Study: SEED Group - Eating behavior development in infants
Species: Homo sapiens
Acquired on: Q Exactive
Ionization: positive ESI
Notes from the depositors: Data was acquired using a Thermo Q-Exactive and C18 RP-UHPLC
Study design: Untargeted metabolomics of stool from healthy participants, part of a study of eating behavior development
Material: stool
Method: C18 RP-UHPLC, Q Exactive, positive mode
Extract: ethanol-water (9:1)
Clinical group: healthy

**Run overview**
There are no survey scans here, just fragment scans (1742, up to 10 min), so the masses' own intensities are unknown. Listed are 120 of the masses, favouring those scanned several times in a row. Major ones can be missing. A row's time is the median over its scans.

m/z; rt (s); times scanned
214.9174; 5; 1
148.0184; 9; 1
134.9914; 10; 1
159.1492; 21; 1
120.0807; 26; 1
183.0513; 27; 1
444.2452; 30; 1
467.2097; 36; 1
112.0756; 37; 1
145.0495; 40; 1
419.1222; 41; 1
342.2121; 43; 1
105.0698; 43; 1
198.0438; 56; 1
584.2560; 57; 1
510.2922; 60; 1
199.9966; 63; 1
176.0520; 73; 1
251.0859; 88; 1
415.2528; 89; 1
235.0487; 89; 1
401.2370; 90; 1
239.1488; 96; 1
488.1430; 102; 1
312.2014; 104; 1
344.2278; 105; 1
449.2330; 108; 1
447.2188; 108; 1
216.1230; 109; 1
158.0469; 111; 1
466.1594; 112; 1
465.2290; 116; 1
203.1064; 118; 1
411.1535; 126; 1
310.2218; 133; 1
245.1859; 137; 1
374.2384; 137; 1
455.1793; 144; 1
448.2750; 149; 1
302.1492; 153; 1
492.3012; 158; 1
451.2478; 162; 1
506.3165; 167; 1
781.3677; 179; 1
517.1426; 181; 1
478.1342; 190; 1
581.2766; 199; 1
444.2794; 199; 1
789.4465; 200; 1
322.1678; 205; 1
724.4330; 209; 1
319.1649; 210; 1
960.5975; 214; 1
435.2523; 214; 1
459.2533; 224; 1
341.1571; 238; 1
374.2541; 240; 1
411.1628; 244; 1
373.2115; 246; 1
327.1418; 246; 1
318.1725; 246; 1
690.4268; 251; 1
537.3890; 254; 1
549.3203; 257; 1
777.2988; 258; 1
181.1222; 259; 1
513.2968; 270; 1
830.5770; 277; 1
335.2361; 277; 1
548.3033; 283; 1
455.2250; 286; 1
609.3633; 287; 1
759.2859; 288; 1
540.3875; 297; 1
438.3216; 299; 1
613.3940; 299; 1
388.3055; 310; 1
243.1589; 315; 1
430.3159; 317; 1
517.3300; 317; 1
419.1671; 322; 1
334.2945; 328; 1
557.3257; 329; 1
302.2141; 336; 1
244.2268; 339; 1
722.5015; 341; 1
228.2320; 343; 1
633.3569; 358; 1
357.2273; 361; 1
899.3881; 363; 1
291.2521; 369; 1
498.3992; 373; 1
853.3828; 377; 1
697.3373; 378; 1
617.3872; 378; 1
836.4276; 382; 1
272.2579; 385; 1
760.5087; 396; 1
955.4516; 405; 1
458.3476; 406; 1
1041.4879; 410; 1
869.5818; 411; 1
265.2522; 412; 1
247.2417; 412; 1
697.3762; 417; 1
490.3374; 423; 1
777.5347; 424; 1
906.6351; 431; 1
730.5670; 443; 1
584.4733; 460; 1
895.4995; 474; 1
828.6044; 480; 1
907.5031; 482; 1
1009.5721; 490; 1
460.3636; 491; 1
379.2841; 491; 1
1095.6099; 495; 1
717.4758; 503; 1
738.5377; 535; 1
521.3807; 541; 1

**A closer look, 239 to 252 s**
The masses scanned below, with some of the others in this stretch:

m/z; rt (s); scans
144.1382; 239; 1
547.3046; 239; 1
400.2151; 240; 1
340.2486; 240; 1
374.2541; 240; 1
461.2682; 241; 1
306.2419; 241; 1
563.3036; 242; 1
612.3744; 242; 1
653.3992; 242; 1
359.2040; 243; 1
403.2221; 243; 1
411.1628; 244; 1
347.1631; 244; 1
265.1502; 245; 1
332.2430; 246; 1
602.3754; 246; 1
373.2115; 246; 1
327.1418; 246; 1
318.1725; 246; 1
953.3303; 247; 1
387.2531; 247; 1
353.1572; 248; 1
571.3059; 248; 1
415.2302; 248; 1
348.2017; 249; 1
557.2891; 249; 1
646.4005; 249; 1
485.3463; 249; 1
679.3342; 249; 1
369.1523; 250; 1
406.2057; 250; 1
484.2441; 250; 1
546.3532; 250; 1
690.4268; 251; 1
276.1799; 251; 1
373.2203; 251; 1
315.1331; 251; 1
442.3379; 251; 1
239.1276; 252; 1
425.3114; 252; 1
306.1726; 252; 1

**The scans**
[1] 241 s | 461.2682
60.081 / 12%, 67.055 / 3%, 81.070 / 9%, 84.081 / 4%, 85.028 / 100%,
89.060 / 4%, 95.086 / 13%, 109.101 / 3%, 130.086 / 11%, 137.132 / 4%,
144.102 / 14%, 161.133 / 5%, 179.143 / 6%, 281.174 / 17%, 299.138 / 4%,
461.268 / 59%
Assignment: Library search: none. Tentative formulas, best first: C22H41N2O6S+ 0.55. Under C22H41N2O6S+: fragment formulas: 281.174 C16H25O4+, 179.143 C12H19O+, 161.133 C12H17+, 144.102 C7H14NO2+, 137.132 C10H17+, 130.086 C6H12NO2+, 95.086 C7H11+, 85.028 C4H5O2+, 81.070 C6H9+, 60.081 C3H10N+.

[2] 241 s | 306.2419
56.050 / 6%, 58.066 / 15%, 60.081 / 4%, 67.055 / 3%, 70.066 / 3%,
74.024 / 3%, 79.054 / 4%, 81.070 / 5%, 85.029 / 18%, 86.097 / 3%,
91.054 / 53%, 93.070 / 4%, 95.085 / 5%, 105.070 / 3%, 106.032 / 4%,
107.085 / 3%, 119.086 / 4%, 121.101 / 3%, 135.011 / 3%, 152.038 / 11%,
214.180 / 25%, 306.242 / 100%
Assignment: Tentative composition C19H32NO2+.
Possible structures (probability):
  androstanedione, CC12CCC3C(CCC4CC(=O)CCC43C)C1CCC2=O as [M+NH4]+, p=0.07
  benzyl-dimethyl-(2-octoxy-2-oxoethyl)azanium, CCCCCCCCOC(=O)C[N+](C)(C)Cc1ccccc1 as [M]+, p=0.05
  Amafolone, CC12CCC3C(CCC4CC(N)C(O)CC43C)C1CCC2=O as [M+H]+, p=0.04
  Samandarin, CC12CCC3C(CCC4CC5NCC(O5)C43C)C1CC(O)C2 as [M+H]+, p=0.03
  something else, p=0.81
Peak assignments:
  m/z 56.050 C3H6N+
  m/z 58.066 C3H8N+
  m/z 60.081 C3H10N+
  m/z 67.055 C5H7+
  m/z 70.066 C4H8N+
  m/z 74.024 C2H4NO2+
  m/z 79.054 C6H7+
  m/z 81.070 C6H9+
  m/z 85.029 C4H5O2+
  m/z 86.097 C5H12N+
  m/z 91.054 C7H7+
  m/z 93.070 C7H9+
  m/z 95.085 C7H11+
  m/z 105.070 C8H9+
  m/z 107.085 C8H11+ (loss of C11H21NO2)
  m/z 119.086 C9H11+ (loss of C10H21NO2)
  m/z 121.101 C9H13+ (loss of C10H19NO2)
  m/z 214.180 C12H24NO2+ (loss of C7H8)
  m/z 306.242 C19H32NO2+ (precursor)

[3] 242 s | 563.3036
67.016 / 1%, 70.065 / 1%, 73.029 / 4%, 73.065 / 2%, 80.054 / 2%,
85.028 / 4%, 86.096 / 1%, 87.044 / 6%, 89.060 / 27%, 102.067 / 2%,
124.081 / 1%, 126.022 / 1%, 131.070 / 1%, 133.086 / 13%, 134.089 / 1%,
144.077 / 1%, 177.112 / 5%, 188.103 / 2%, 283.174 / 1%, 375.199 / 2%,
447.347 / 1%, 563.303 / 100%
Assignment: Likely formula C25H48O12 ([M+Na]+, ion C25H48NaO12+). This ion alone may not settle the call.
Peak assignments:
  m/z 67.016 C2H4NaO+
  m/z 73.029 C3H5O2+
  m/z 73.065 C4H9O+
  m/z 85.028 C4H5O2+
  m/z 87.044 C4H7O2+
  m/z 89.060 C4H9O2+
  m/z 131.070 C6H11O3+
  m/z 177.112 C8H17O4+
  m/z 283.174 C12H27O7+
  m/z 375.199 C16H32NaO8+ (loss of C9H16O4)
  m/z 563.303 C25H48NaO12+ (precursor)

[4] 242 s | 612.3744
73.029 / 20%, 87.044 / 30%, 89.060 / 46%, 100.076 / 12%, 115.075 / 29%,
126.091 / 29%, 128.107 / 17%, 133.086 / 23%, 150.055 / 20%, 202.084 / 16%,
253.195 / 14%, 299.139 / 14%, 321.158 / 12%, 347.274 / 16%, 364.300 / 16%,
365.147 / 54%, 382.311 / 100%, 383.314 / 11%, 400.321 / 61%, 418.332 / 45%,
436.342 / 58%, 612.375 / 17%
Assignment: Likely formula C32H53NO10 ([M+H]+, ion C32H54NO10+).
Peak assignments:
  m/z 73.029 C3H5O2+
  m/z 87.044 C4H7O2+
  m/z 89.060 C4H9O2+
  m/z 100.076 C5H10NO+
  m/z 115.075 C6H11O2+
  m/z 126.091 C7H12NO+
  m/z 128.107 C7H14NO+
  m/z 150.055 C8H8NO2+
  m/z 253.195 C19H25+
  m/z 321.158 C17H23NO5+•
  m/z 365.147 C18H23NO7+•
  m/z 382.311 C26H40NO+
  m/z 400.321 C26H42NO2+
  m/z 418.332 C26H44NO3+ (loss of C6H10O7)
  m/z 436.342 C26H46NO4+ (loss of C6H8O6)
  m/z 612.375 C32H54NO10+ (precursor)

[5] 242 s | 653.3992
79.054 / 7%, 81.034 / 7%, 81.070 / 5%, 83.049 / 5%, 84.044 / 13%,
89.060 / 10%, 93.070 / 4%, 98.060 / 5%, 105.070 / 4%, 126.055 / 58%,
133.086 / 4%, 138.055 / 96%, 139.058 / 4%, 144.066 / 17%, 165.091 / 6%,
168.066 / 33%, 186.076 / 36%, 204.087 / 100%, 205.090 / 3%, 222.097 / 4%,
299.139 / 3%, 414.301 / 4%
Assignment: Likely formula C34H56N2O10 ([M+H]+, ion C34H57N2O10+).
Peak assignments:
  m/z 79.054 C6H7+
  m/z 81.034 C5H5O+
  m/z 81.070 C6H9+
  m/z 83.049 C5H7O+
  m/z 84.044 C4H6NO+
  m/z 98.060 C5H8NO+
  m/z 126.055 C6H8NO2+
  m/z 138.055 C7H8NO2+
  m/z 144.066 C6H10NO3+
  m/z 165.091 C10H13O2+
  m/z 168.066 C8H10NO3+
  m/z 186.076 C8H12NO4+
  m/z 204.087 C8H14NO5+

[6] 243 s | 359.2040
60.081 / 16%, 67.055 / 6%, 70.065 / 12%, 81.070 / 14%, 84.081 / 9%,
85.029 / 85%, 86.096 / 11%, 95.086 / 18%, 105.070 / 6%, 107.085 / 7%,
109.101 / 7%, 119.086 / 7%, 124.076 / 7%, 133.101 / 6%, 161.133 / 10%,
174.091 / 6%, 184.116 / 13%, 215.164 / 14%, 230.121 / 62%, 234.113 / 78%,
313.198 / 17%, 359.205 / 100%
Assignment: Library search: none. Formula: undetermined. Mass differences fit CH2O2 to 313.198. Low-mass fragments fit 161.133 C12H17+, 124.076 C7H10NO+, 119.086 C9H11+, 109.101 C8H13+, 107.085 C8H11+, 105.070 C8H9+, 95.086 C7H11+, 86.096 C5H12N+, 85.029 C4H5O2+, 84.081 C5H10N+, 81.070 C6H9+, 70.065 C4H8N+, 67.055 C5H7+, 60.081 C3H10N+. Possible markers: 85.029 (the acylcarnitine marker).

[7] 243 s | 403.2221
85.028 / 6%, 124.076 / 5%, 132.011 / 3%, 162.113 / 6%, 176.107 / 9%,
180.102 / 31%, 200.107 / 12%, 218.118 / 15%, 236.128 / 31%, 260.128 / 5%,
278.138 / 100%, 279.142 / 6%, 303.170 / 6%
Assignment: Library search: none. Tentative formulas, best first: C22H31N2O5+ 0.61. The first would be C22H30N2O5 as [M+H]+. Under C22H31N2O5+: assigned ions: 303.170 C17H23N2O3+, 278.138 C15H20NO4+, 260.128 C15H18NO3+, 236.128 C13H18NO3+, 218.118 C13H16NO2+, 200.107 C13H14NO+, 180.102 C10H14NO2+, 176.107 C11H14NO+, 162.113 C7H16NO3+, 124.076 C7H10NO+, 85.028 C4H5O2+.

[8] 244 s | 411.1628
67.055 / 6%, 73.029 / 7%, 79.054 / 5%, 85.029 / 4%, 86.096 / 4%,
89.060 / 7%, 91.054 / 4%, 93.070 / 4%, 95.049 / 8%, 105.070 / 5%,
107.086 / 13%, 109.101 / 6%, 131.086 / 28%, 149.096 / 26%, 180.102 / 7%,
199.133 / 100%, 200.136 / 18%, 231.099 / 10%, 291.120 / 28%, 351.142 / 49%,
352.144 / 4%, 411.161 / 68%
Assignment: Likely formula C18H28O9 ([M+Na]+, ion C18H28NaO9+).
Possible structures for C18H28O9 [M+Na]+ (probability):
  CC(=O)OCC(OC(C)=O)C1(C)CCC(C(C)(COC(C)=O)OC(C)=O)O1, p=0.09
  CC(=O)OCC(C)C(OC(C)=O)C1OC(OC(C)=O)CC(OC(C)=O)C1C, p=0.03
  something else, p=0.88
Peak assignments:
  m/z 67.055 C5H7+
  m/z 73.029 C3H5O2+
  m/z 79.054 C6H7+
  m/z 89.060 C4H9O2+
  m/z 91.054 C7H7+
  m/z 95.049 C6H7O+
  m/z 105.070 C8H9+
  m/z 107.086 C8H11+
  m/z 109.101 C8H13+
  m/z 131.086 C10H11+
  m/z 149.096 C10H13O+
  m/z 199.133 C11H19O3+
  m/z 231.099 C12H16NaO3+ (loss of C6H12O6)
  m/z 291.120 C14H20NaO5+ (loss of C4H8O4)
  m/z 351.142 C16H24NaO7+ (loss of C2H4O2)
  m/z 411.161 C18H28NaO9+ (precursor)

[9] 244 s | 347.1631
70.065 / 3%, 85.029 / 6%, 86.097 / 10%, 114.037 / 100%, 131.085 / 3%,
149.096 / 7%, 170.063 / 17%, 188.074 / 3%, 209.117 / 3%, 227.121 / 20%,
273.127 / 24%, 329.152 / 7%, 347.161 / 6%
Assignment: Likely formula C15H26N2O5S ([M+H]+, ion C15H27N2O5S+).
Peak assignments:
  m/z 85.029 C4H5O2+
  m/z 86.097 C5H12N+
  m/z 114.037 C5H8NS+
  m/z 149.096 C10H13O+ (loss of C5H14N2O4S)
  m/z 170.063 C8H12NOS+ (loss of C7H15NO4)
  m/z 227.121 C11H19N2OS+ (loss of C4H8O4)
  m/z 273.127 C12H21N2O3S+ (loss of C3H6O2)
  m/z 329.152 C15H25N2O4S+ (loss of H2O)
  m/z 347.161 C15H27N2O5S+ (precursor)

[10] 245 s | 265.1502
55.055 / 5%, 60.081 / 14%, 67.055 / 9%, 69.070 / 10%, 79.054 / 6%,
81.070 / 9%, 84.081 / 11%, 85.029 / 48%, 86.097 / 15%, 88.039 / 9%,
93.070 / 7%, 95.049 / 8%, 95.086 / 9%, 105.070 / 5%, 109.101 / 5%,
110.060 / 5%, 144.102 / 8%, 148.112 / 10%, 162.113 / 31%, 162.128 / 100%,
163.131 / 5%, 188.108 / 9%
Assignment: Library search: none. Formula: undetermined. Low-mass fragments fit 162.113 C7H16NO3+, 88.039 C3H6NO2+, 86.097 C5H12N+, 84.081 C5H10N+, 60.081 C3H10N+, 55.055 C4H7+. Possible markers: 86.097 (leucine or isoleucine immonium).

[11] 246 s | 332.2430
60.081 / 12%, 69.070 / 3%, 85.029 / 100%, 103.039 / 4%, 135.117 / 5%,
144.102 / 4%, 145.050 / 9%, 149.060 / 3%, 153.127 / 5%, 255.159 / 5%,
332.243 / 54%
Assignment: acylcarnitine; CAR 10:0;O; C17H33NO5; [M+H]+.
Peak assignments:
  m/z 60.081 C3H10N+
  m/z 85.029 C4H5O2+
  m/z 135.117 C10H15+
  m/z 145.050 C6H9O4+ (loss of C11H25NO)
  m/z 153.127 C10H17O+ (loss of C7H17NO4)
  m/z 255.159 C14H23O4+
  m/z 332.243 C17H34NO5+ (precursor)

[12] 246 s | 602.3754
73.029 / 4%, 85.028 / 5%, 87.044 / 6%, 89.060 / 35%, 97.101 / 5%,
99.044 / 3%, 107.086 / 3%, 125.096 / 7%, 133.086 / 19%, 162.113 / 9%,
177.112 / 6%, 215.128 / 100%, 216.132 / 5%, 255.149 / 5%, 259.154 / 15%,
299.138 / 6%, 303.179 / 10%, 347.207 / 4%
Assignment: Likely formula C27H52O13 ([M+NH4]+, ion C27H56NO13+).
Possible structures for C27H52O13 [M+NH4]+ (probability):
  O=C(O)CCCCCCCC(=O)OCCOCCOCCOCCOCCOCCOCCOCCOCCO (in silico), p=0.15
  O=C(CCCCCCCC(=O)OCCOCCOCCOCCOCCO)OCCOCCOCCOCCO (in silico), p=0.07
  something else, p=0.78
Peak assignments:
  m/z 85.028 C4H5O2+
  m/z 87.044 C4H7O2+
  m/z 89.060 C4H9O2+
  m/z 97.101 C7H13+
  m/z 125.096 C8H13O+
  m/z 162.113 C7H16NO3+
  m/z 177.112 C8H17O4+
  m/z 215.128 C11H19O4+
  m/z 259.154 C13H23O5+
  m/z 303.179 C15H27O6+

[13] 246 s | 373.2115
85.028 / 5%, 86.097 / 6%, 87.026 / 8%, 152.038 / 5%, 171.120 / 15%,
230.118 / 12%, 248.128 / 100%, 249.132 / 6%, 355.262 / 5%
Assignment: Tentative composition C21H29N2O4+.
Peak assignments:
  m/z 85.028 C4H5O2+
  m/z 86.097 C5H12N+
  m/z 230.118 C14H16NO2+ (loss of C7H13NO2)
  m/z 248.128 C14H18NO3+ (loss of C7H11NO)

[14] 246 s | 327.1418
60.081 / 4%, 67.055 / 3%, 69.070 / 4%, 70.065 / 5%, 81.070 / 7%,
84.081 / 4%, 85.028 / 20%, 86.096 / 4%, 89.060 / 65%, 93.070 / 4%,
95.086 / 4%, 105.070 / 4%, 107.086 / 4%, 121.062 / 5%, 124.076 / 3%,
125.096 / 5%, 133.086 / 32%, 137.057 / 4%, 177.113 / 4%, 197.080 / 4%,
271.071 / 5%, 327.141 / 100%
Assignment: Tentative composition C14H24NaO7+. This ion alone may not settle the call.
Peak assignments:
  m/z 67.055 C5H7+
  m/z 69.070 C5H9+
  m/z 81.070 C6H9+
  m/z 85.028 C4H5O2+
  m/z 89.060 C4H9O2+
  m/z 93.070 C7H9+
  m/z 95.086 C7H11+
  m/z 105.070 C8H9+
  m/z 107.086 C8H11+
  m/z 121.062 C6H10NaO+
  m/z 125.096 C8H13O+
  m/z 137.057 C6H10NaO2+ (loss of C8H14O5)
  m/z 177.113 C8H17O4+ (loss of C6H7NaO3)
  m/z 197.080 C10H13O4+
  m/z 327.141 C14H24NaO7+ (precursor)

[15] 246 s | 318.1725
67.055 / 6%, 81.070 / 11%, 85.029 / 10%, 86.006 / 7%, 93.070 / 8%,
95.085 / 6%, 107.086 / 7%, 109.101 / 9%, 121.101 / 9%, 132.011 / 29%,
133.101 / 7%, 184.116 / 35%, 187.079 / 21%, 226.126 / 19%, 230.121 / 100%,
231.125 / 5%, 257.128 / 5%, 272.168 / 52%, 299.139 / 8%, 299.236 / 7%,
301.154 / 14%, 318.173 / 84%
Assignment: Likely formula C15H27NO4S ([M+H]+, ion C15H28NO4S+).
Peak assignments:
  m/z 67.055 C5H7+
  m/z 81.070 C6H9+
  m/z 85.029 C4H5O2+
  m/z 86.006 C3H4NS+
  m/z 93.070 C7H9+
  m/z 95.085 C7H11+
  m/z 107.086 C8H11+
  m/z 109.101 C8H13+
  m/z 121.101 C9H13+ (loss of C6H15NO4S)
  m/z 132.011 C4H6NO2S+ (loss of C11H22O2)
  m/z 184.116 C10H18NS+ (loss of C5H10O4)
  m/z 187.079 C9H15O2S+ (loss of C6H13NO2)
  m/z 226.126 C12H20NOS+ (loss of C3H8O3)
  m/z 230.121 C11H20NO2S+ (loss of C4H8O2)
  m/z 272.168 C14H26NO2S+ (loss of CH2O2)
  m/z 318.173 C15H28NO4S+ (precursor)

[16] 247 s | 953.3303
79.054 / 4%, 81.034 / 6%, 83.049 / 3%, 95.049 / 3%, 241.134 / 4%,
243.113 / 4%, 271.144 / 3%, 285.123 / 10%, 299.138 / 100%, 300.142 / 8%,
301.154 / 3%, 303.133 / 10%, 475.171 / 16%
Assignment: Tentative composition C45H53N4O19+.
Peak assignments:
  m/z 81.034 C5H5O+
  m/z 285.123 C16H17N2O3+
  m/z 299.138 C17H19N2O3+
  m/z 303.133 C16H19N2O4+

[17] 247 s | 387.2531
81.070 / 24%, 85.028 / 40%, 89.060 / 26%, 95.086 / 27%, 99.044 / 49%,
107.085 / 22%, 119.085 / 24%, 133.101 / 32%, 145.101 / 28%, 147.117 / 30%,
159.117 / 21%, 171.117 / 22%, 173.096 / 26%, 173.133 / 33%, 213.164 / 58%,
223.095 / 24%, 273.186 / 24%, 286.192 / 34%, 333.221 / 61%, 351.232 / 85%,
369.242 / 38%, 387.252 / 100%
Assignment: The ion is C24H35O4+. Class: Steroids and steroid derivatives.
Peak assignments:
  m/z 81.070 C6H9+
  m/z 85.028 C4H5O2+
  m/z 95.086 C7H11+
  m/z 99.044 C5H7O2+
  m/z 107.085 C8H11+
  m/z 119.085 C9H11+
  m/z 145.101 C11H13+
  m/z 147.117 C11H15+
  m/z 159.117 C12H15+
  m/z 171.117 C13H15+
  m/z 173.096 C12H13O+
  m/z 173.133 C13H17+
  m/z 213.164 C16H21+ (loss of C8H14O4)
  m/z 273.186 C18H25O2+ (loss of C6H10O2)
  m/z 286.192 C19H26O2+•
  m/z 333.221 C24H29O+ (loss of 3 H2O)
  m/z 351.232 C24H31O2+ (loss of 2 H2O)
  m/z 369.242 C24H33O3+ (loss of H2O)
  m/z 387.252 C24H35O4+ (precursor)

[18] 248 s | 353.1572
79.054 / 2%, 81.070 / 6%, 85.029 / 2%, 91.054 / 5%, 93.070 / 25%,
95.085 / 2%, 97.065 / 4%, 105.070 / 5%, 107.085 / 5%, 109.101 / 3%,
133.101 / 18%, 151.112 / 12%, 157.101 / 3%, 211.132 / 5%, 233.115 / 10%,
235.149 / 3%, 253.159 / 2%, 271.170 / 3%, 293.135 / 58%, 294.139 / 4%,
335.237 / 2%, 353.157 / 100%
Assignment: Likely formula C16H26O7 ([M+Na]+, ion C16H26NaO7+).
Peak assignments:
  m/z 81.070 C6H9+
  m/z 91.054 C7H7+
  m/z 93.070 C7H9+
  m/z 97.065 C6H9O+
  m/z 105.070 C8H9+
  m/z 107.085 C8H11+
  m/z 109.101 C8H13+
  m/z 151.112 C10H15O+
  m/z 157.101 C12H13+
  m/z 211.132 C12H19O3+ (loss of C4H7NaO4)
  m/z 233.115 C12H18NaO3+ (loss of C4H8O4)
  m/z 293.135 C14H22NaO5+ (loss of C2H4O2)
  m/z 353.157 C16H26NaO7+ (precursor)

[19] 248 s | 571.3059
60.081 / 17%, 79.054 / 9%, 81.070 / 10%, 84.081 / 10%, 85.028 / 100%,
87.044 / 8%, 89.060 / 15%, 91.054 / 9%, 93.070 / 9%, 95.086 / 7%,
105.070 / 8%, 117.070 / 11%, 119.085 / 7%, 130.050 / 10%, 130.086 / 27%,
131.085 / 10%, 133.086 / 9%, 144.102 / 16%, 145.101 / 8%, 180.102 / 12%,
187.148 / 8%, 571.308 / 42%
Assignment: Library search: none. Tentative formulas, best first: C24H47N2O13+ 0.12. Low-mass fragments fit 145.101 C11H13+, 144.102 C7H14NO2+, 131.085 C10H11+, 130.086 C6H12NO2+, 130.050 C5H8NO3+, 119.085 C9H11+, 117.070 C9H9+, 105.070 C8H9+, 95.086 C7H11+, 93.070 C7H9+, 91.054 C7H7+, 89.060 C4H9O2+, 87.044 C4H7O2+, 85.028 C4H5O2+, 84.081 C5H10N+, 81.070 C6H9+, 79.054 C6H7+, 60.081 C3H10N+. Possible markers: 85.028 (the acylcarnitine marker).

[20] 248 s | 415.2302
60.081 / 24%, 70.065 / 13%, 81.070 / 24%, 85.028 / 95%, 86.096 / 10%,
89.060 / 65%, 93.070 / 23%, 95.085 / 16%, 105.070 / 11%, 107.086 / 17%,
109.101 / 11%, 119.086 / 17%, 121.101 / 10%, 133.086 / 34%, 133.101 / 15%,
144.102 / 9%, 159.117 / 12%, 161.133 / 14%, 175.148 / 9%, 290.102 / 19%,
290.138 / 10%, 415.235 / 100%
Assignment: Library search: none. Formula: undetermined. Low-mass fragments fit 161.133 C12H17+, 159.117 C12H15+, 144.102 C7H14NO2+, 121.101 C9H13+, 119.086 C9H11+, 109.101 C8H13+, 107.086 C8H11+, 105.070 C8H9+, 95.085 C7H11+, 93.070 C7H9+, 89.060 C4H9O2+, 86.096 C5H12N+, 85.028 C4H5O2+, 81.070 C6H9+, 70.065 C4H8N+, 60.081 C3H10N+. Possible markers: 89.060 (polyethylene glycol unit), 85.028 (the acylcarnitine marker).

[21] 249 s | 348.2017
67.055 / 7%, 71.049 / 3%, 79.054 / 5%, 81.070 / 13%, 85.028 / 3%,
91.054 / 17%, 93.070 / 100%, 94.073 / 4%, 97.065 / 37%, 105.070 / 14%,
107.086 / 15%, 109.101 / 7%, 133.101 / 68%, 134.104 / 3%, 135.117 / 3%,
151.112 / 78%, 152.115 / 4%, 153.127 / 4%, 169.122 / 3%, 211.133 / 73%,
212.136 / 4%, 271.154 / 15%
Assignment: Comes out with scan 18, and together they fit one molecule, C16H26O7, as [M+Na]+ there and [M+NH4]+ here. That would make the ion C16H30NO7+.
Peak assignments:
  m/z 67.055 C5H7+
  m/z 79.054 C6H7+
  m/z 81.070 C6H9+
  m/z 91.054 C7H7+
  m/z 93.070 C7H9+
  m/z 97.065 C6H9O+
  m/z 105.070 C8H9+
  m/z 107.086 C8H11+
  m/z 109.101 C8H13+
  m/z 151.112 C10H15O+ (loss of C6H15NO6)
  m/z 153.127 C10H17O+ (loss of C6H13NO6)
  m/z 211.133 C12H19O3+ (loss of C4H11NO4)
  m/z 271.154 C14H23O5+ (loss of C2H7NO2)

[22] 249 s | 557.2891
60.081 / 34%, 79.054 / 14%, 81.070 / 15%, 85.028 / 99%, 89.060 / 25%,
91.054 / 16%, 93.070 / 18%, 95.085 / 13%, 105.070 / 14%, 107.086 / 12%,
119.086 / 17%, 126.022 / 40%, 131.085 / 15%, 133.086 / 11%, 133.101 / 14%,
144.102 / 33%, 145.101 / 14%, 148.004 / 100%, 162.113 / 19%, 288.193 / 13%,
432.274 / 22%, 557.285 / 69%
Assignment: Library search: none. Formula: undetermined. Low-mass fragments fit 162.113 C7H16NO3+, 145.101 C11H13+, 144.102 C7H14NO2+, 131.085 C10H11+, 119.086 C9H11+, 107.086 C8H11+, 105.070 C8H9+, 95.085 C7H11+, 93.070 C7H9+, 91.054 C7H7+, 89.060 C4H9O2+, 85.028 C4H5O2+, 81.070 C6H9+, 79.054 C6H7+, 60.081 C3H10N+. Possible markers: 91.054 (benzyl or tropylium), 89.060 (polyethylene glycol unit), 85.028 (the acylcarnitine marker).

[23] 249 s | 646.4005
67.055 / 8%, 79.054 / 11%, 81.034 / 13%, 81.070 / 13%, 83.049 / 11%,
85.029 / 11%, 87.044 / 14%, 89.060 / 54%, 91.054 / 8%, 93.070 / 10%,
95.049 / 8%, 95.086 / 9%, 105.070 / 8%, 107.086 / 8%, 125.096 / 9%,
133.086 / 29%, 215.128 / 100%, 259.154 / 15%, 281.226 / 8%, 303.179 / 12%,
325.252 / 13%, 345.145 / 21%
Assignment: Likely formula C29H56O14 ([M+NH4]+, ion C29H60NO14+).
Possible structures for C29H56O14 [M+NH4]+ (probability):
  C#CCOCCOCCOCCOCCOCCOCCOCCOCCOCCOCCOCCOCCOCCO, p=0.14
  O=C(O)CCCCCCCC(=O)OCCOCCOCCOCCOCCOCCOCCOCCOCCOCCO (in silico), p=0.11
  something else, p=0.75
Peak assignments:
  m/z 67.055 C5H7+
  m/z 79.054 C6H7+
  m/z 81.034 C5H5O+
  m/z 81.070 C6H9+
  m/z 83.049 C5H7O+
  m/z 85.029 C4H5O2+
  m/z 87.044 C4H7O2+
  m/z 89.060 C4H9O2+
  m/z 91.054 C7H7+
  m/z 93.070 C7H9+
  m/z 95.049 C6H7O+
  m/z 95.086 C7H11+
  m/z 105.070 C8H9+
  m/z 107.086 C8H11+
  m/z 125.096 C8H13O+
  m/z 215.128 C11H19O4+
  m/z 259.154 C13H23O5+
  m/z 281.226 C21H29+
  m/z 325.252 C23H33O+

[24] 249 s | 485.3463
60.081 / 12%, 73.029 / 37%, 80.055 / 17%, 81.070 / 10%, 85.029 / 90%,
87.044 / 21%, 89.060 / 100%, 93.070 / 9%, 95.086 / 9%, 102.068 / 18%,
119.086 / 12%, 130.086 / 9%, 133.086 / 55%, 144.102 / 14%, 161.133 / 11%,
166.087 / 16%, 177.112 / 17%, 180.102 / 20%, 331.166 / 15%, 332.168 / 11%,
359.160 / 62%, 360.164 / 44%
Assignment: Tentative composition C27H49O7+. This spectrum alone may not be enough to confirm it.
Possible structures for C27H48O7 [M+H]+ (probability):
  CCCCCCCCCc1ccc(OCCOCCOCCOCCOCCOCCO)cc1, p=0.05
  CCCCCCC(C)(C)c1ccc(OCCOCCOCCOCCOCCOCCO)cc1, p=0.05
  something else, p=0.90
Peak assignments:
  m/z 73.029 C3H5O2+
  m/z 81.070 C6H9+
  m/z 85.029 C4H5O2+
  m/z 87.044 C4H7O2+
  m/z 93.070 C7H9+
  m/z 95.086 C7H11+
  m/z 119.086 C9H11+
  m/z 161.133 C12H17+

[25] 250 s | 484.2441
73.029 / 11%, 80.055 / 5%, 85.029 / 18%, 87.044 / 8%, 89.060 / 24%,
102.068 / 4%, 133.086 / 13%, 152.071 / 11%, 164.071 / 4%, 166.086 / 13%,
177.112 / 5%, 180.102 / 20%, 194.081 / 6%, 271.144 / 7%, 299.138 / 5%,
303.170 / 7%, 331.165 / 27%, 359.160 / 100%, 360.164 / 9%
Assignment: Likely formula C26H33N3O6 ([M+H]+, ion C26H34N3O6+).
Peak assignments:
  m/z 73.029 C3H5O2+
  m/z 85.029 C4H5O2+
  m/z 87.044 C4H7O2+
  m/z 152.071 C8H10NO2+
  m/z 166.086 C9H12NO2+
  m/z 180.102 C10H14NO2+
  m/z 194.081 C10H12NO3+
  m/z 271.144 C16H19N2O2+
  m/z 299.138 C17H19N2O3+ (loss of C9H15NO3)
  m/z 303.170 C17H23N2O3+ (loss of C9H11NO3)
  m/z 331.165 C18H23N2O4+ (loss of C8H11NO2)
  m/z 359.160 C19H23N2O5+ (loss of C7H11NO)

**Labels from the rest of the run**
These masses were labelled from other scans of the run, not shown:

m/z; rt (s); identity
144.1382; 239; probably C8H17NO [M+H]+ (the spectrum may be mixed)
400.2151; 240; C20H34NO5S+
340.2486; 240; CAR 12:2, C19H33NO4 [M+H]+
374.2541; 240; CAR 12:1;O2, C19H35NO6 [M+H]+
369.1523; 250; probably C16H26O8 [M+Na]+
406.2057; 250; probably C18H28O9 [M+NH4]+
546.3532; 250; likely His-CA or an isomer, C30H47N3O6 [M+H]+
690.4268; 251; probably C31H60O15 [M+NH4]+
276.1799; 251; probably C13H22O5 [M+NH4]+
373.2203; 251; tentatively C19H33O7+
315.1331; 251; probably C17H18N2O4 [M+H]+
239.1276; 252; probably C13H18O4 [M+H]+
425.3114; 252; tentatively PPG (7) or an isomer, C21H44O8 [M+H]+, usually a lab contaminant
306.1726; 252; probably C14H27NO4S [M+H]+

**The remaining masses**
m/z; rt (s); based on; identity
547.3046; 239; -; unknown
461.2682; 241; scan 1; unknown
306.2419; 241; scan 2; tentatively C19H32NO2+
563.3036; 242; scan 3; probably C25H48O12 [M+Na]+
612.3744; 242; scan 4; probably C32H53NO10 [M+H]+
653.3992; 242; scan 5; probably C34H56N2O10 [M+H]+
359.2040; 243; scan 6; unknown
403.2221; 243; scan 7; unknown
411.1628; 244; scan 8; probably C18H28O9 [M+Na]+
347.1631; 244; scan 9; probably C15H26N2O5S [M+H]+
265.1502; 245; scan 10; unknown
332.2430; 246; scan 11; CAR 10:0;O, C17H33NO5 [M+H]+
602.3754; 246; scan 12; probably C27H52O13 [M+NH4]+
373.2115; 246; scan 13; tentatively C21H29N2O4+
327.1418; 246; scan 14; tentatively C14H24NaO7+
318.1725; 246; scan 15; probably C15H27NO4S [M+H]+
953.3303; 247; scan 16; tentatively C45H53N4O19+
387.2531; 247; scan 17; C24H35O4+
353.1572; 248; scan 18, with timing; probably [M+Na]+ of the molecule that gives 348.2017 (C16H26O7)
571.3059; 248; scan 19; unknown
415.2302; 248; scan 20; unknown
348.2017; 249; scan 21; probably C16H26O7 [M+NH4]+
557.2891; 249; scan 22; unknown
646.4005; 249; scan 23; probably C29H56O14 [M+NH4]+
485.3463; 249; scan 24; tentatively C27H49O7+
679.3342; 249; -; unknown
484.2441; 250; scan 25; probably C26H33N3O6 [M+H]+
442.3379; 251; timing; probably [M+NH4]+ of the molecule that gives 425.3114 (tentatively PPG (7) or an isomer), usually a lab contaminant

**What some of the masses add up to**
- At 249 s, 2 masses probably come from one molecule, C16H26O7: 348.2017 [M+NH4]+ and 353.1572 [M+Na]+.
- At 252 s, 2 masses probably come from one molecule, tentatively PPG (7) or an isomer (C21H44O8), usually a lab contaminant: 425.3114 [M+H]+ and 442.3379 [M+NH4]+.